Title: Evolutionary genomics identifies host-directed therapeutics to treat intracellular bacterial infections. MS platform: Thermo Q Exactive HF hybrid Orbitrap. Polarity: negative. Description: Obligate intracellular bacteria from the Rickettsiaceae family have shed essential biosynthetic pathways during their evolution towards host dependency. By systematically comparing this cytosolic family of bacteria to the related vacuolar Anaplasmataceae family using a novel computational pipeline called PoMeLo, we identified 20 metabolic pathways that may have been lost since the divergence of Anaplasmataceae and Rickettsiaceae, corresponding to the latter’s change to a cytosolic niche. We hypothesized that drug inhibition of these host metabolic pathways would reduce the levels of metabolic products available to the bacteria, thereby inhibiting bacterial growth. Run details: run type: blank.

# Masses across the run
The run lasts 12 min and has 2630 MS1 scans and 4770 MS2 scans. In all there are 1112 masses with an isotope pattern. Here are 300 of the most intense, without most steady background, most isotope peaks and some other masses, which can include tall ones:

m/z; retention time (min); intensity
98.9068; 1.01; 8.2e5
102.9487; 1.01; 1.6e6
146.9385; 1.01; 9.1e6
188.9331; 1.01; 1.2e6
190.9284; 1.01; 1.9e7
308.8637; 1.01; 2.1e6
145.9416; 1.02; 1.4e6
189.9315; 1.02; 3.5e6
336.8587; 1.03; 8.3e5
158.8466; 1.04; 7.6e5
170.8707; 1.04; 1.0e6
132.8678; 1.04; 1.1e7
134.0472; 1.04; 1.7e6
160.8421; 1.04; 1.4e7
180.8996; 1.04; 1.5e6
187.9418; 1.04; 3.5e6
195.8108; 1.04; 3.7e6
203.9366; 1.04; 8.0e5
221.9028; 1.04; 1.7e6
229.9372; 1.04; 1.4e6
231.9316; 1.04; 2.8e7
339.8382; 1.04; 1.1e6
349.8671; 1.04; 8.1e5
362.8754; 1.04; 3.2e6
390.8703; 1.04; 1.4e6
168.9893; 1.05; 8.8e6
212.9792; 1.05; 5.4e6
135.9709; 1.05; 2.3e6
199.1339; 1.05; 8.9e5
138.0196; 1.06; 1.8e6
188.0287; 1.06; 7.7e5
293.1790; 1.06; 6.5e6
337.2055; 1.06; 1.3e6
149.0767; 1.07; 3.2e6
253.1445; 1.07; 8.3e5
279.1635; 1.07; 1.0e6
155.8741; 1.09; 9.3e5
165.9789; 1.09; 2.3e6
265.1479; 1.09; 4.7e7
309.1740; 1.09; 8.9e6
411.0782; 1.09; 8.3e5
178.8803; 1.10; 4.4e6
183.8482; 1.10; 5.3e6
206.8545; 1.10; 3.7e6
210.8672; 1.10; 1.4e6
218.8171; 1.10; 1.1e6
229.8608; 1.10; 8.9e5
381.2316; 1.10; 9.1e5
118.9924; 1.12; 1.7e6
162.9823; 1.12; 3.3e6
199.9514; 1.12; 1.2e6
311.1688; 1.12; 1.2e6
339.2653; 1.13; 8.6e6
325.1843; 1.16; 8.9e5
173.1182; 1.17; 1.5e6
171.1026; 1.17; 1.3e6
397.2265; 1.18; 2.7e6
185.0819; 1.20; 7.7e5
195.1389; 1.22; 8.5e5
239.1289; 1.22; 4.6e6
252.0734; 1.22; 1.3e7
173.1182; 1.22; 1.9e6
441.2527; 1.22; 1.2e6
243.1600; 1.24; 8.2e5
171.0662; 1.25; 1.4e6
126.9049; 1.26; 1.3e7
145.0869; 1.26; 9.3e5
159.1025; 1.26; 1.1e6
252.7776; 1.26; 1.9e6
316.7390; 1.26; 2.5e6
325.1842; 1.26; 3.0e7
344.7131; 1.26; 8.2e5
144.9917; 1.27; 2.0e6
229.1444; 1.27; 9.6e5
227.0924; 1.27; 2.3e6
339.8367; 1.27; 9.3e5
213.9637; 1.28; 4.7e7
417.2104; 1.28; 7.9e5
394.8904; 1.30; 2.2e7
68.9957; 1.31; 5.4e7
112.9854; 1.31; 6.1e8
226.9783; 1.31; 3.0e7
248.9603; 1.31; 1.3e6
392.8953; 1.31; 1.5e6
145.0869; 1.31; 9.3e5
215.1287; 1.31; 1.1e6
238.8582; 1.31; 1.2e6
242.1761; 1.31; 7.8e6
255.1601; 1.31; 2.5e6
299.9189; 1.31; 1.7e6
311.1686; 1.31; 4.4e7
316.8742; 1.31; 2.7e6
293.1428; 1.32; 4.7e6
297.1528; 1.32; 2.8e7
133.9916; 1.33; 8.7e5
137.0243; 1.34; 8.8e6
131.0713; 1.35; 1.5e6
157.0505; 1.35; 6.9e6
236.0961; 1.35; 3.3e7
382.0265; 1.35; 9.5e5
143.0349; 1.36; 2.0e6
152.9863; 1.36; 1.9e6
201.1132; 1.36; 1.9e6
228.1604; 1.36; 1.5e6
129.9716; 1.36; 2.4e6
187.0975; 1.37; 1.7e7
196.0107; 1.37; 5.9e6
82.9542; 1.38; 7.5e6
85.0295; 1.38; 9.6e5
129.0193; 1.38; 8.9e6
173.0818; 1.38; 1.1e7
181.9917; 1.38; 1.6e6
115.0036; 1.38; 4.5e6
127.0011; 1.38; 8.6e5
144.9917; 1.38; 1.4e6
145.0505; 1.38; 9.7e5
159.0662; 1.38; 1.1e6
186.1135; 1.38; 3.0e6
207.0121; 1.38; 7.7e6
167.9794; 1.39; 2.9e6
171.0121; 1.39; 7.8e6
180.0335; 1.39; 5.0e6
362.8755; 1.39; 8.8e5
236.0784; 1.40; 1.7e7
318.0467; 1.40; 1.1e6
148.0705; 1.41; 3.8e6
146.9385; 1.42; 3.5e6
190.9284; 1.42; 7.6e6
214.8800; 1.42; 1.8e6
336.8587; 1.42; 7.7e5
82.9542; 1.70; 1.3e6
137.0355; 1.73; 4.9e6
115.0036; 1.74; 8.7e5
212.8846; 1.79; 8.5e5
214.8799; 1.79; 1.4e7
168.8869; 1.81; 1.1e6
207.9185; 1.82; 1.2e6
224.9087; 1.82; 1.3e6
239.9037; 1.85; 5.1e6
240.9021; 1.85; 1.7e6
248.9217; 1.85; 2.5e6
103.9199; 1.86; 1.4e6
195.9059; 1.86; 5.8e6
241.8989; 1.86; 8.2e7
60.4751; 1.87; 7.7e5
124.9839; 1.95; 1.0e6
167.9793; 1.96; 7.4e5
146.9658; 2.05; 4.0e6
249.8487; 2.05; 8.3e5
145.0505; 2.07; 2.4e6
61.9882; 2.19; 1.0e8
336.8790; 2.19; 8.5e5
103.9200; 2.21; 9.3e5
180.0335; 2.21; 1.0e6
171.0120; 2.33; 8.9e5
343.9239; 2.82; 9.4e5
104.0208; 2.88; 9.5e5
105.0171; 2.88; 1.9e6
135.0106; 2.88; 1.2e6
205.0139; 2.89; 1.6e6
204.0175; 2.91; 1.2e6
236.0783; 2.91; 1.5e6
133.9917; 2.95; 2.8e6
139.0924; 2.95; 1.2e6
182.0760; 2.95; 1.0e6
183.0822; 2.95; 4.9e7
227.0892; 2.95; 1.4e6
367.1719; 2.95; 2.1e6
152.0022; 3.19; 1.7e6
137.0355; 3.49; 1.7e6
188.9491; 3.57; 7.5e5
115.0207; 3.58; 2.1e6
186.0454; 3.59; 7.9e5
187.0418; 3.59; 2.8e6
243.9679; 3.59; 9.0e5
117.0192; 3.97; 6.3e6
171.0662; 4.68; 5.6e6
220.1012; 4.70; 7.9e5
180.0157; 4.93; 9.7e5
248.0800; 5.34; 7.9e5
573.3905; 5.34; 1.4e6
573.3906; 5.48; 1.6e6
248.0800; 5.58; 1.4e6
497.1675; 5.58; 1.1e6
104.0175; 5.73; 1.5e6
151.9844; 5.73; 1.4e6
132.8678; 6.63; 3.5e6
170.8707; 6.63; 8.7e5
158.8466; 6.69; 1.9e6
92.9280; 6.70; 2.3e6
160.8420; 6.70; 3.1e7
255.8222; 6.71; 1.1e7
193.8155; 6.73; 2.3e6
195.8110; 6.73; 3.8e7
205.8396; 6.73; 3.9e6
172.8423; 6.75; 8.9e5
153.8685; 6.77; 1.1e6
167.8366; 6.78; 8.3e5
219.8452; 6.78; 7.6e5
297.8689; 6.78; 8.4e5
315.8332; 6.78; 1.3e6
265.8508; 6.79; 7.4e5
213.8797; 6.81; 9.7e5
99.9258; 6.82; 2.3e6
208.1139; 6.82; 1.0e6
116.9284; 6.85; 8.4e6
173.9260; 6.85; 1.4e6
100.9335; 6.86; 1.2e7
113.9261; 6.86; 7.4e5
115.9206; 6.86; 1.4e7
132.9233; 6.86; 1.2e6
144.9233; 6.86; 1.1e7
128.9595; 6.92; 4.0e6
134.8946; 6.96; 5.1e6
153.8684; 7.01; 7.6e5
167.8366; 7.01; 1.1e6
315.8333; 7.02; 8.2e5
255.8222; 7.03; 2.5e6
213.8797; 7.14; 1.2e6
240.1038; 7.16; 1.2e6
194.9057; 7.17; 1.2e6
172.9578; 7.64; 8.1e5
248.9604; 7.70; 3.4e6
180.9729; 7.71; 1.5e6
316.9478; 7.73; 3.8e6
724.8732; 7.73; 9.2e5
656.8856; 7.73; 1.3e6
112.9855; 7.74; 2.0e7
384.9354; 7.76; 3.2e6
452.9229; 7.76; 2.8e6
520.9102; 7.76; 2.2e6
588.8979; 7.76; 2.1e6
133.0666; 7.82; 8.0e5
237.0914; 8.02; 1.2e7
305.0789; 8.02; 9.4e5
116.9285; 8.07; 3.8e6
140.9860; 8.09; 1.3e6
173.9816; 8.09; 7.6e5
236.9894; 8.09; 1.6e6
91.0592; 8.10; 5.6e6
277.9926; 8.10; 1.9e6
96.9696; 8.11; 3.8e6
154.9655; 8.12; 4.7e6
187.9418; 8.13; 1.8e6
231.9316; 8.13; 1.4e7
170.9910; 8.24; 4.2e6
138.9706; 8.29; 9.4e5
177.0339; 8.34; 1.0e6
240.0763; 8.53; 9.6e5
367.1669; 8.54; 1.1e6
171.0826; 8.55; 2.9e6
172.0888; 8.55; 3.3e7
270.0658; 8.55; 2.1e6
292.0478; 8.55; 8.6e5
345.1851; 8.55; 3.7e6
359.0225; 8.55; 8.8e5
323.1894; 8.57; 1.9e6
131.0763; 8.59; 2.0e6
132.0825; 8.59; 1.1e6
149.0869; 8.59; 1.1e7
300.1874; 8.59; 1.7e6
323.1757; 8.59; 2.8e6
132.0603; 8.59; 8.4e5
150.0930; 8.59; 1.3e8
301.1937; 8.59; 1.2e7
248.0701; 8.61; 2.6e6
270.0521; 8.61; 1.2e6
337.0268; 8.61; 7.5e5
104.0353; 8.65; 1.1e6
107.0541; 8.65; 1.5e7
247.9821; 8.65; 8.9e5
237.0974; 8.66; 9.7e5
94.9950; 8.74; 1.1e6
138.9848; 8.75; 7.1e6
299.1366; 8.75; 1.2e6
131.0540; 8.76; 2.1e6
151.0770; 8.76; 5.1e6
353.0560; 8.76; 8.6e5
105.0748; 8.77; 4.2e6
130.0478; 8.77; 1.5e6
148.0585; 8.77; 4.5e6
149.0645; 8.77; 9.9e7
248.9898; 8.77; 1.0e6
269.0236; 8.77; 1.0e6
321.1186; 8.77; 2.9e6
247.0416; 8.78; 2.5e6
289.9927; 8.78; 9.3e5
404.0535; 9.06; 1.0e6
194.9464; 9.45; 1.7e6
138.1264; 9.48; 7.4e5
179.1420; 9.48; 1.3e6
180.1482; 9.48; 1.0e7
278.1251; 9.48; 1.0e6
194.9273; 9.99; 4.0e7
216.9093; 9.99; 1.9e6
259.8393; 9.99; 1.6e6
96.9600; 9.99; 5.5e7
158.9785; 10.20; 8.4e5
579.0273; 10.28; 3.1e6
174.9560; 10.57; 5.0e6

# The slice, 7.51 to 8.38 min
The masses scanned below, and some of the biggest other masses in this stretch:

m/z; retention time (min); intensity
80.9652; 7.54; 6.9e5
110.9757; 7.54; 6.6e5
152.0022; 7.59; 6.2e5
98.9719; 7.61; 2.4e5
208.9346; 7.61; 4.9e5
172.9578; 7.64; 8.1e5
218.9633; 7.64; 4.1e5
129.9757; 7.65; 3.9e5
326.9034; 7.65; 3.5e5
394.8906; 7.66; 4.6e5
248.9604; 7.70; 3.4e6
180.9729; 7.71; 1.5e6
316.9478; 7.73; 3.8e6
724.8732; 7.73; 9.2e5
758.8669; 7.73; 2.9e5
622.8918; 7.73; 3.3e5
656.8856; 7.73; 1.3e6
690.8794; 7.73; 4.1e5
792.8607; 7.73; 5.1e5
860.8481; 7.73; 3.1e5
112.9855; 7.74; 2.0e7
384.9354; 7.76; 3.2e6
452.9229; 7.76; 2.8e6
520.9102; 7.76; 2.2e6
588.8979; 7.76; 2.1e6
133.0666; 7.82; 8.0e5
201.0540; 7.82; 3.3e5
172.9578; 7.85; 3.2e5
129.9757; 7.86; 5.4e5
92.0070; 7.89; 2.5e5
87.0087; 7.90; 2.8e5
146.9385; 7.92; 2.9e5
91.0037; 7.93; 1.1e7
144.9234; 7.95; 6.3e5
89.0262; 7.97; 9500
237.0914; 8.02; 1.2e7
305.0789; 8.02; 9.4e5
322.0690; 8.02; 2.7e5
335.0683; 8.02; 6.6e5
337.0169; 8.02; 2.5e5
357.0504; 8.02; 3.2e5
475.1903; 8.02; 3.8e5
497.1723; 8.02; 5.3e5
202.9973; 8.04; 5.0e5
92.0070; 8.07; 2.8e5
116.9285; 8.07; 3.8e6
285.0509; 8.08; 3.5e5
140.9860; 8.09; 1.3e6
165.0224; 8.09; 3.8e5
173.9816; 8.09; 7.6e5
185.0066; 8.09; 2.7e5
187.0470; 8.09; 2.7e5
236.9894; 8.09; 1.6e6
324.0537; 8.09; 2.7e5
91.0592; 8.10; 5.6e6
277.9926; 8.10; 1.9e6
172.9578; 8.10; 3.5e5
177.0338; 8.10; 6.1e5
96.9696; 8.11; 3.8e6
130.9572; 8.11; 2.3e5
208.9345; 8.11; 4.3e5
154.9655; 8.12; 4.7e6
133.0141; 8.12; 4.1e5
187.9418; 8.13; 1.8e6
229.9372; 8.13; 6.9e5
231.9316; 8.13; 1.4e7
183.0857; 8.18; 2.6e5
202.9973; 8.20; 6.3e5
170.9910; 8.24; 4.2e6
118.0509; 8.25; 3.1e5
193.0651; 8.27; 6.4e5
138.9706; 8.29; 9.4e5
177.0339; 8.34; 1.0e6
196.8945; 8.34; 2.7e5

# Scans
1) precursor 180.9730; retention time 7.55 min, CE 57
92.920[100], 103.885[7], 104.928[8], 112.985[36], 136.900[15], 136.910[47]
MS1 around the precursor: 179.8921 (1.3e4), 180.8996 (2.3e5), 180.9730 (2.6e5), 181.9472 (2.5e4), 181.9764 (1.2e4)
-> Reads as inorganic or metal-containing ion. A better scan would help confirm this. Estimated probability 0.78. The spectrum may be mixed.

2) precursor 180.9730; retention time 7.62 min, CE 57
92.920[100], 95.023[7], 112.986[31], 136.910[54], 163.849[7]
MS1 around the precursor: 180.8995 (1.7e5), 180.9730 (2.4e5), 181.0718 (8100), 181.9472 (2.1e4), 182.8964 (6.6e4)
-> Composition C3HF3NaO4-; not identified further. Another ion of the same compound would help confirm this. Some main peaks are unassigned, so the spectrum may be mixed.

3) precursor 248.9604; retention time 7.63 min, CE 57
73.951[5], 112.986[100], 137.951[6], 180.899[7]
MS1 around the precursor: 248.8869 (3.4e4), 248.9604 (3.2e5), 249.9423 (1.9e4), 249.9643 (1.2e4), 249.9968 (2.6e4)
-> Reads as inorganic or metal-containing ion. Estimated probability 0.65.

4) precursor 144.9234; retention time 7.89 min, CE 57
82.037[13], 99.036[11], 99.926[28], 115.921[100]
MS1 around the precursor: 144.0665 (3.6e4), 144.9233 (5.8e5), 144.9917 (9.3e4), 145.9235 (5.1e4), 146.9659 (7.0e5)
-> Reads as inorganic or metal-containing ion. Estimated probability 0.65.

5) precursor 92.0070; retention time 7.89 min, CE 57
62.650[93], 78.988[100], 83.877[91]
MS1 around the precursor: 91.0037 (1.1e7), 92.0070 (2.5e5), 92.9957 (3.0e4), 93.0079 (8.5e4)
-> Tentative composition C2H3O4-. What was isolated is the M+1 isotope of that ion.

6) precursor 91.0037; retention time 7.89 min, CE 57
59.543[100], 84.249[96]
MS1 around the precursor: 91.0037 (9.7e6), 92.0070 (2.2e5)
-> Tentative composition C2H3O4-. A better scan would help confirm this. Some main peaks are unassigned, so the spectrum may be mixed.

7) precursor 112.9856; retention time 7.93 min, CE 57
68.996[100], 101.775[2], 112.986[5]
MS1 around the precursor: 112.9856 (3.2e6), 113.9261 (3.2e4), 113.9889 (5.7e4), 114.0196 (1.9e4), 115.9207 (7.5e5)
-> Tentatively Trifluoroacetic acid, O=C(O)C(F)(F)F (C2HF3O2, [M-H]-). Estimated probability 0.54. Class: Carboxylic acids and derivatives. A better scan would help confirm this.
Possible structures for C2HF3O2 [M-H]- (probability): 0.54 Trifluoroacetic acid, O=C(O)C(F)(F)F; 0.09 2,2-difluoro-2-hydroxyacetyl fluoride, O=C(F)C(O)(F)F; 0.04 3,3,4-trifluorodioxetane, FC1OOC1(F)F; 0.33 something else
Peak assignments: m/z 112.986 C2F3O2- precursor; m/z 68.996 CF3- (CO2 lost)

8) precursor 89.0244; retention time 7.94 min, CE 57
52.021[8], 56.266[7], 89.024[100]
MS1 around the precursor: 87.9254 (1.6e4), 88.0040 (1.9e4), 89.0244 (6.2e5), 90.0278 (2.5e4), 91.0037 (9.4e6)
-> Composition C3H5O3-; not identified further. A better scan would help confirm this.

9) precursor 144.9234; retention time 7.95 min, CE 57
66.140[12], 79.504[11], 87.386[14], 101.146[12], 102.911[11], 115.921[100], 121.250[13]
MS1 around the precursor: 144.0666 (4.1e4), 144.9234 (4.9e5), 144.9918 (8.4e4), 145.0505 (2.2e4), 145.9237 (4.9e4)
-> Reads as inorganic or metal-containing ion. A better scan would help confirm this. Estimated probability 0.78.

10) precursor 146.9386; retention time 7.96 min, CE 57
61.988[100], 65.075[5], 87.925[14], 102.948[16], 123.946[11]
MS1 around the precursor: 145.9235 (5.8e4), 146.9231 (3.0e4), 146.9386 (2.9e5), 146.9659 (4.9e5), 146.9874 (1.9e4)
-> Reads as inorganic or metal-containing ion. Estimated probability 0.80. The spectrum may be mixed.

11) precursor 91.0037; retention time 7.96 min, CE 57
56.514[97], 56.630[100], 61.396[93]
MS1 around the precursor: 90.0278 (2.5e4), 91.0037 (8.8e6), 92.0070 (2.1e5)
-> Tentative composition C2H3O4-. A better scan would help confirm this. Some main peaks are unassigned, so the spectrum may be mixed.

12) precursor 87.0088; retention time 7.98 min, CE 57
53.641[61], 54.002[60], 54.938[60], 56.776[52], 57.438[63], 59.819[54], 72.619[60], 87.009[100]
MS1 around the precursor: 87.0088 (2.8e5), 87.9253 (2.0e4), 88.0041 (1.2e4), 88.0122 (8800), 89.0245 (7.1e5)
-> Tentative composition C3H3O3-. A better scan would help confirm this. Some main peaks are unassigned, so the spectrum may be mixed.

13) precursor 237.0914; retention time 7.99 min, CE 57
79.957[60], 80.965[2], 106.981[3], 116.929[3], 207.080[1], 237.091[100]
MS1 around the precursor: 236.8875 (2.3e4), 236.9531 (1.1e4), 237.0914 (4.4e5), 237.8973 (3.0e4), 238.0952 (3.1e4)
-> [M-H]-, C8H18N2O4S, O=S(=O)([O-])CCN1CC[NH+](CCO)CC1, 4-(2-Hydroxyethyl)-1-piperazineethanesulfonic acid [level 2].
Peak assignments: m/z 237.091 C8H17N2O4S- precursor; m/z 207.080 C7H15N2O3S- (CH2O lost); m/z 106.981 C2H3O3S-; m/z 80.965 HO3S-

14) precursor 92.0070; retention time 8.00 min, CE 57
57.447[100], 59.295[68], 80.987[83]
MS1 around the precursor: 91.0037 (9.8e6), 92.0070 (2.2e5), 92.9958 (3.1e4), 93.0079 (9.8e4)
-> Tentative composition C2H3O4-. What was isolated is the M+1 isotope of that ion.

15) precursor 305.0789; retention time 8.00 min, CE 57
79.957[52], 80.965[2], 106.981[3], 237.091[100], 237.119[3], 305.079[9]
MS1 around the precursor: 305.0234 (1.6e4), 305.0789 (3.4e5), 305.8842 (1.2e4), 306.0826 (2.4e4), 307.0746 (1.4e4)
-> Comes out with scan 13, and together they fit one molecule, C8H18N2O4S, as [M-H]- there and [M-H+HCOONa]- here. Tentatively 4-(2-Hydroxyethyl)-1-piperazineethanesulfonic acid, O=S(=O)(O)CCN1CCN(CCO)CC1 (C8H18N2O4S, [M-H+HCOONa]-). Another ion of the same compound would help confirm this. Estimated probability 0.56.
Peak assignments: m/z 305.079 C9H18N2NaO6S- precursor; m/z 237.091 C8H17N2O4S- (CHNaO2 lost)

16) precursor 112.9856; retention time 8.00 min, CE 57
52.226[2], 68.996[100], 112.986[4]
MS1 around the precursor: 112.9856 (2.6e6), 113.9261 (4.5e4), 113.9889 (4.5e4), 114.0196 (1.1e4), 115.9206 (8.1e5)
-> C2F3O2-; most likely C2HF3O2 as [M-H]-. No structure assigned. A better scan would help confirm this. Estimated probability 0.91.
Possible structures for C2HF3O2 [M-H]- (probability): 0.46 Trifluoroacetic acid, O=C(O)C(F)(F)F; 0.13 2,2-difluoro-2-hydroxyacetyl fluoride, O=C(F)C(O)(F)F; 0.03 fluoro 2,2-difluoroacetate, O=C(OF)C(F)F; 0.38 something else
Peak assignments: m/z 112.986 C2F3O2- precursor; m/z 68.996 CF3- (CO2 lost)

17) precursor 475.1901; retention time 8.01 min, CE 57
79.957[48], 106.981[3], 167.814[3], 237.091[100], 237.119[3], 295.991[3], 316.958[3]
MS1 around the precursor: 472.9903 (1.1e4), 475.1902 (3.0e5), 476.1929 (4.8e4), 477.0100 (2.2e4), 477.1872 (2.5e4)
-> Comes out with scan 13, and together they fit one molecule, C8H18N2O4S, as [M-H]- there and [2M-H]- here. So this ion is probably C16H35N4O8S2-.

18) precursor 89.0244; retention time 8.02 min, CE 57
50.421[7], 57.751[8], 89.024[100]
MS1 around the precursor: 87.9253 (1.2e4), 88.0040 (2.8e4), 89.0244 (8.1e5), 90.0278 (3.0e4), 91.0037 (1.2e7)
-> Tentative composition C3H5O3-. A better scan would help confirm this.

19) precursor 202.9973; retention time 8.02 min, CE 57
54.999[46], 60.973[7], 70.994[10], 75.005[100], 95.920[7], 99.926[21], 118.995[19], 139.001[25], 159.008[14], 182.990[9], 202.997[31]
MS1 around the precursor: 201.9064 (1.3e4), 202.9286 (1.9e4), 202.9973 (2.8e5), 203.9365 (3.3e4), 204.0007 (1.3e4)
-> C5H3F4O4-; most likely C5H4F4O4 as [M-H]-. No structure assigned. Estimated probability 0.96.
Possible structures for C5H4F4O4 [M-H]- (probability): 0.16 2,2,3,3-tetrafluoropentanedioic acid, O=C(O)CC(F)(F)C(F)(F)C(=O)O; 0.15 2,2,4,4-tetrafluoropentanedioic acid, O=C(O)C(F)(F)CC(F)(F)C(=O)O; 0.69 something else
Peak assignments: m/z 202.997 C5H3F4O4- precursor; m/z 182.990 C5H2F3O4- (HF lost); m/z 159.008 C4H3F4O2- (CO2 lost); m/z 139.001 C4H2F3O2- (CHFO2 lost); m/z 118.995 C4HF2O2- (CH2F2O2 lost); m/z 75.005 C3HF2-; m/z 70.994 C3FO-; m/z 54.999 C3F-

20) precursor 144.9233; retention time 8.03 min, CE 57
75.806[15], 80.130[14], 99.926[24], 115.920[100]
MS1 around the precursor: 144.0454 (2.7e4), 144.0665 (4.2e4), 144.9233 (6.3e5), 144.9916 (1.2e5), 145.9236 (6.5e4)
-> Reads as inorganic or metal-containing ion. Estimated probability 0.80.

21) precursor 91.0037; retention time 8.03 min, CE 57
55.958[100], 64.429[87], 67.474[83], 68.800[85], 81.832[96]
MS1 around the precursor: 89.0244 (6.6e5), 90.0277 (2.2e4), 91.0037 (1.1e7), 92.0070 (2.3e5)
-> Tentative composition C2H3O4-. A better scan would help confirm this. Some main peaks are unassigned, so the spectrum may be mixed.

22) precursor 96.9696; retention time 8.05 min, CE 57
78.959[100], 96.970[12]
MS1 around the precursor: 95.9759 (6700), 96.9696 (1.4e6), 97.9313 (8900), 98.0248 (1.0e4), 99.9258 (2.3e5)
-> Composition H2O4P-; not identified further. Possibly formed in the source. Estimated probability 0.95.
Peak assignments: m/z 96.970 H2O4P- precursor; m/z 78.959 O3P- (H2O lost)

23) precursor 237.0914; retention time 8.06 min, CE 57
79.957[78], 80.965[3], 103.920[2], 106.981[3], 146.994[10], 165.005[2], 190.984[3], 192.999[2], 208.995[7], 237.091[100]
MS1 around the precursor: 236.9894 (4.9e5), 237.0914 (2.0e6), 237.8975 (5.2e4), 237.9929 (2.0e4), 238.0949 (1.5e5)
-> Tentatively 4-(2-Hydroxyethyl)-1-piperazineethanesulfonic acid, O=S(=O)(O)CCN1CCN(CCO)CC1 (C8H18N2O4S, [M-H]-). Estimated probability 0.60.
Possible structures for C8H18N2O4S [M-H]- (probability): 0.60 4-(2-Hydroxyethyl)-1-piperazineethanesulfonic acid, O=S(=O)(O)CCN1CCN(CCO)CC1; 0.40 something else
Peak assignments: m/z 237.091 C8H17N2O4S- precursor; m/z 106.981 C2H3O3S-

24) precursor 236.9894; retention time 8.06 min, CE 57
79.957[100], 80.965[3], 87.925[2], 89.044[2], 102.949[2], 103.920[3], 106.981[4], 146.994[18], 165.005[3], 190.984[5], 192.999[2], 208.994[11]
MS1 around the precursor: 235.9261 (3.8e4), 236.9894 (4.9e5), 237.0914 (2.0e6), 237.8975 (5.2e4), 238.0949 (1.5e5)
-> Tentative composition C7H9O5S2-. Estimated probability 0.63. The spectrum may be mixed.
Peak assignments: m/z 208.994 C6H9O4S2- (CO lost); m/z 190.984 C6H7O3S2- (CH2O2 lost); m/z 146.994 C5H7OS2- (C2H2O4 lost); m/z 106.981 C2H3O3S-

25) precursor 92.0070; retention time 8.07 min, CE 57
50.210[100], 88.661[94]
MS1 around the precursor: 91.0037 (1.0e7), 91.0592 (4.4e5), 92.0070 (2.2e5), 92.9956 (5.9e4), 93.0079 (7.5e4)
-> Tentative composition C2H3O4-. What was isolated is the M+1 isotope of that ion.

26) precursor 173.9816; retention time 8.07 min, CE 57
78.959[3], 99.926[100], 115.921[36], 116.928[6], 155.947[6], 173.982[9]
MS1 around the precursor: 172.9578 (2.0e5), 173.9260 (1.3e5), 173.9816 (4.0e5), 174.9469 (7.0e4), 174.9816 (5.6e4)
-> Reads as inorganic or metal-containing ion. Estimated probability 0.80.

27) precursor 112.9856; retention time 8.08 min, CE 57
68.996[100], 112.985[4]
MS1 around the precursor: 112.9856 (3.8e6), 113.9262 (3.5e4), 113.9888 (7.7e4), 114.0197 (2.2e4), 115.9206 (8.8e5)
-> Likely Trifluoroacetic acid, O=C(O)C(F)(F)F (C2HF3O2, [M-H]-). Estimated probability 0.77. Class: Carboxylic acids and derivatives. A better scan would help confirm this.
Possible structures for C2HF3O2 [M-H]- (probability): 0.77 Trifluoroacetic acid, O=C(O)C(F)(F)F; 0.23 something else
Peak assignments: m/z 112.985 C2F3O2- precursor; m/z 68.996 CF3- (CO2 lost)

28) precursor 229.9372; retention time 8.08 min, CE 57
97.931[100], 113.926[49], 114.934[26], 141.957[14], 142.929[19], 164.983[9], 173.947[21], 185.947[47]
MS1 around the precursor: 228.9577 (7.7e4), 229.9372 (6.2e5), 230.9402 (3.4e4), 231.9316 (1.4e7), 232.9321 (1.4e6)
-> Reads as inorganic or metal-containing ion. Estimated probability 0.80.

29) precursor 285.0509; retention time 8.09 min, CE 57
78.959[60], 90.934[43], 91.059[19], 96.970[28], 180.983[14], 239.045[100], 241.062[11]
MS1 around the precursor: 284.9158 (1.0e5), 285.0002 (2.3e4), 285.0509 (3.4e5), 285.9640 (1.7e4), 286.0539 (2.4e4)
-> Losses from the precursor: CO2 to 241.062, CH2O2 to 239.045.

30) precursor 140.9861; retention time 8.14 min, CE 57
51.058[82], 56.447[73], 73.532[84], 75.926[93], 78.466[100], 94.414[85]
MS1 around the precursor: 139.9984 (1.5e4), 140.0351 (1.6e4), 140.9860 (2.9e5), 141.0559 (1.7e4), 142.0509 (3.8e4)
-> Tentative composition C2H5O5S-. Another ion of the same compound would help confirm this. Some main peaks are unassigned, so the spectrum may be mixed.

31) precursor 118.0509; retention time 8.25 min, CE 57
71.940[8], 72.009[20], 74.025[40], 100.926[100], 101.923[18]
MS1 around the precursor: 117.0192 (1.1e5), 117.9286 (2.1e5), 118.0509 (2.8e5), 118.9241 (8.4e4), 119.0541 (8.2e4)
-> Losses from the precursor: C2H6O to 72.009.

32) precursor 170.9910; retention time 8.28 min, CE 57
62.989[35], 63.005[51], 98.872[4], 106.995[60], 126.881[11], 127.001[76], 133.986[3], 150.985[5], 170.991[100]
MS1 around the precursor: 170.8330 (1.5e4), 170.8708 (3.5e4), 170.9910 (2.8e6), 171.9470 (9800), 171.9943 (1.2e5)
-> Composition C4H2F3O4-; not identified further. Estimated probability 0.96.
Peak assignments: m/z 170.991 C4H2F3O4- precursor; m/z 150.985 C4HF2O4- (HF lost); m/z 127.001 C3H2F3O2- (CO2 lost); m/z 106.995 C3HF2O2- (CHFO2 lost); m/z 63.005 C2HF2-; m/z 62.989 CFO2-

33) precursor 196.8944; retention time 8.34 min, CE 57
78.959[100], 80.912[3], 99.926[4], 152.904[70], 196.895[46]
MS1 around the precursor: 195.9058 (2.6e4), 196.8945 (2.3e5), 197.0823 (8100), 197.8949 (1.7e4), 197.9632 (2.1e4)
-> Reads as inorganic or metal-containing ion. A better scan would help confirm this. Estimated probability 0.78.

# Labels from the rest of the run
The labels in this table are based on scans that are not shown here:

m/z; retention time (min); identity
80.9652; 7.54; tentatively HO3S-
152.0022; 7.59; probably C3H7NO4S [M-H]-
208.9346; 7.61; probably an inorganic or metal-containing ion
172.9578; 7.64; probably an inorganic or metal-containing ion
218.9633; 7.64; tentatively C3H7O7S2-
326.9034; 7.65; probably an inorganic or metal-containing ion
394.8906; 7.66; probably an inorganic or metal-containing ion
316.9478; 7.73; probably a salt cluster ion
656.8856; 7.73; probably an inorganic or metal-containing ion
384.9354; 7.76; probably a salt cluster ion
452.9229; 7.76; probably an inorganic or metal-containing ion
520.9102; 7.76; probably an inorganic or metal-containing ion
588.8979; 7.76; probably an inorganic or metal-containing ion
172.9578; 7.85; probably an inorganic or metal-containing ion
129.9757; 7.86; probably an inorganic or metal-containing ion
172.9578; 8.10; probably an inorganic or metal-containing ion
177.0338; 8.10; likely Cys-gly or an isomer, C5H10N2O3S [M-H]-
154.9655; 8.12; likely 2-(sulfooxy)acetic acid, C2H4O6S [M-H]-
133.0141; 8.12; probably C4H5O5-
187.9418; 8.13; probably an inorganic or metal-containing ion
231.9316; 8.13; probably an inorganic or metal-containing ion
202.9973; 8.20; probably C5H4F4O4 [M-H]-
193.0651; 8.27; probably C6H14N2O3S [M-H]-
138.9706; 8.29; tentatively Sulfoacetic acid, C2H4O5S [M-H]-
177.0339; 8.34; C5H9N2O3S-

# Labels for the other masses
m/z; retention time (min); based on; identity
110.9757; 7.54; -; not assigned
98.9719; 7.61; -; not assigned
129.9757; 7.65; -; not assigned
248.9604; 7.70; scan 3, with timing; probably [2M+Na-2H]- of the molecule that gives 112.9855 (likely Trifluoroacetic acid), usually a lab contaminant
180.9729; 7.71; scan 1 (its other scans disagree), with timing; probably [M-H+HCOONa]- of the molecule that gives 112.9855 (likely Trifluoroacetic acid), usually a lab contaminant
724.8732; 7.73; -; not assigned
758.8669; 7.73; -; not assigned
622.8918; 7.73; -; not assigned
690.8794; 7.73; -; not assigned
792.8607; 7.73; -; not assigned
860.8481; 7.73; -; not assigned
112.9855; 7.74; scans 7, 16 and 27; likely Trifluoroacetic acid, C2HF3O2 [M-H]-, usually a lab contaminant
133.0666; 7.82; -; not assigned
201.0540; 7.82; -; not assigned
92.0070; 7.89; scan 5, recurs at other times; perhaps an isotope peak of C2H3O4- (perhaps background, or a peak's tail)
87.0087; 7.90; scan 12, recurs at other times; tentatively C3H3O3- (the spectrum may be mixed) (perhaps background, or a peak's tail)
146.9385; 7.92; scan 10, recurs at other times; probably an inorganic or metal-containing ion (perhaps background, or a peak's tail)
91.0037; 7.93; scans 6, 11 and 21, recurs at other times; tentatively C2H3O4- (the spectrum may be mixed) (perhaps background, or a peak's tail)
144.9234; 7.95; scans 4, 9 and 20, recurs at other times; probably an inorganic or metal-containing ion (perhaps background, or a peak's tail)
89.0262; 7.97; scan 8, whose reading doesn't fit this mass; not assigned
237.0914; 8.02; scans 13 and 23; putatively 4-(2-Hydroxyethyl)-1-piperazineethanesulfonic acid, C8H18N2O4S [M-H]-, usually a lab contaminant
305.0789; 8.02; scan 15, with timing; probably [M-H+HCOONa]- of the molecule that gives 237.0914 (C8H18N2O4S), usually a lab contaminant
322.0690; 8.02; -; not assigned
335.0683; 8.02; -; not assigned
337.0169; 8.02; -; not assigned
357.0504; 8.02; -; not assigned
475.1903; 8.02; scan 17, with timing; probably [2M-H]- of the molecule that gives 237.0914 (C8H18N2O4S), usually a lab contaminant
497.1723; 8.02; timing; probably [2M+Na-2H]- of the molecule that gives 237.0914 (C8H18N2O4S), usually a lab contaminant
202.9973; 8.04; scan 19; probably C5H4F4O4 [M-H]-
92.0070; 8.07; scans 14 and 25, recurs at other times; perhaps an isotope peak of C2H3O4- (perhaps background, or a peak's tail)
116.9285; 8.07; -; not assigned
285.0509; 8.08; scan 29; not assigned
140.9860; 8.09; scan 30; tentatively C2H5O5S- (the spectrum may be mixed)
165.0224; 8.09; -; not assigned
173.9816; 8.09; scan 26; probably an inorganic or metal-containing ion
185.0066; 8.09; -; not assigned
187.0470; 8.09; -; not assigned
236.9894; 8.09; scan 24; tentatively C7H9O5S2- (the spectrum may be mixed)
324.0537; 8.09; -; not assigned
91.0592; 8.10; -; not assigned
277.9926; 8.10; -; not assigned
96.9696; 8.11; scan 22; probably H2O4P-
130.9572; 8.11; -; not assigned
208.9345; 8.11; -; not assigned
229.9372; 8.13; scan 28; probably an inorganic or metal-containing ion
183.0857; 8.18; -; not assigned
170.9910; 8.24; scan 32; C4H2F3O4-
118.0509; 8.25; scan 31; not assigned
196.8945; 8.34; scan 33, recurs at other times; probably an inorganic or metal-containing ion (perhaps background, or a peak's tail)

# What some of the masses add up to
- At 7.74 min, 3 masses probably come from one molecule, likely Trifluoroacetic acid (C2HF3O2), usually a lab contaminant: 112.9855 [M-H]-, 180.9729 [M-H+HCOONa]- and 248.9604 [2M+Na-2H]-.
- At 8.02 min, 4 masses probably come from one molecule, putatively 4-(2-Hydroxyethyl)-1-piperazineethanesulfonic acid (C8H18N2O4S), usually a lab contaminant: 237.0914 [M-H]-, 305.0789 [M-H+HCOONa]-, 475.1903 [2M-H]- and 497.1723 [2M+Na-2H]-.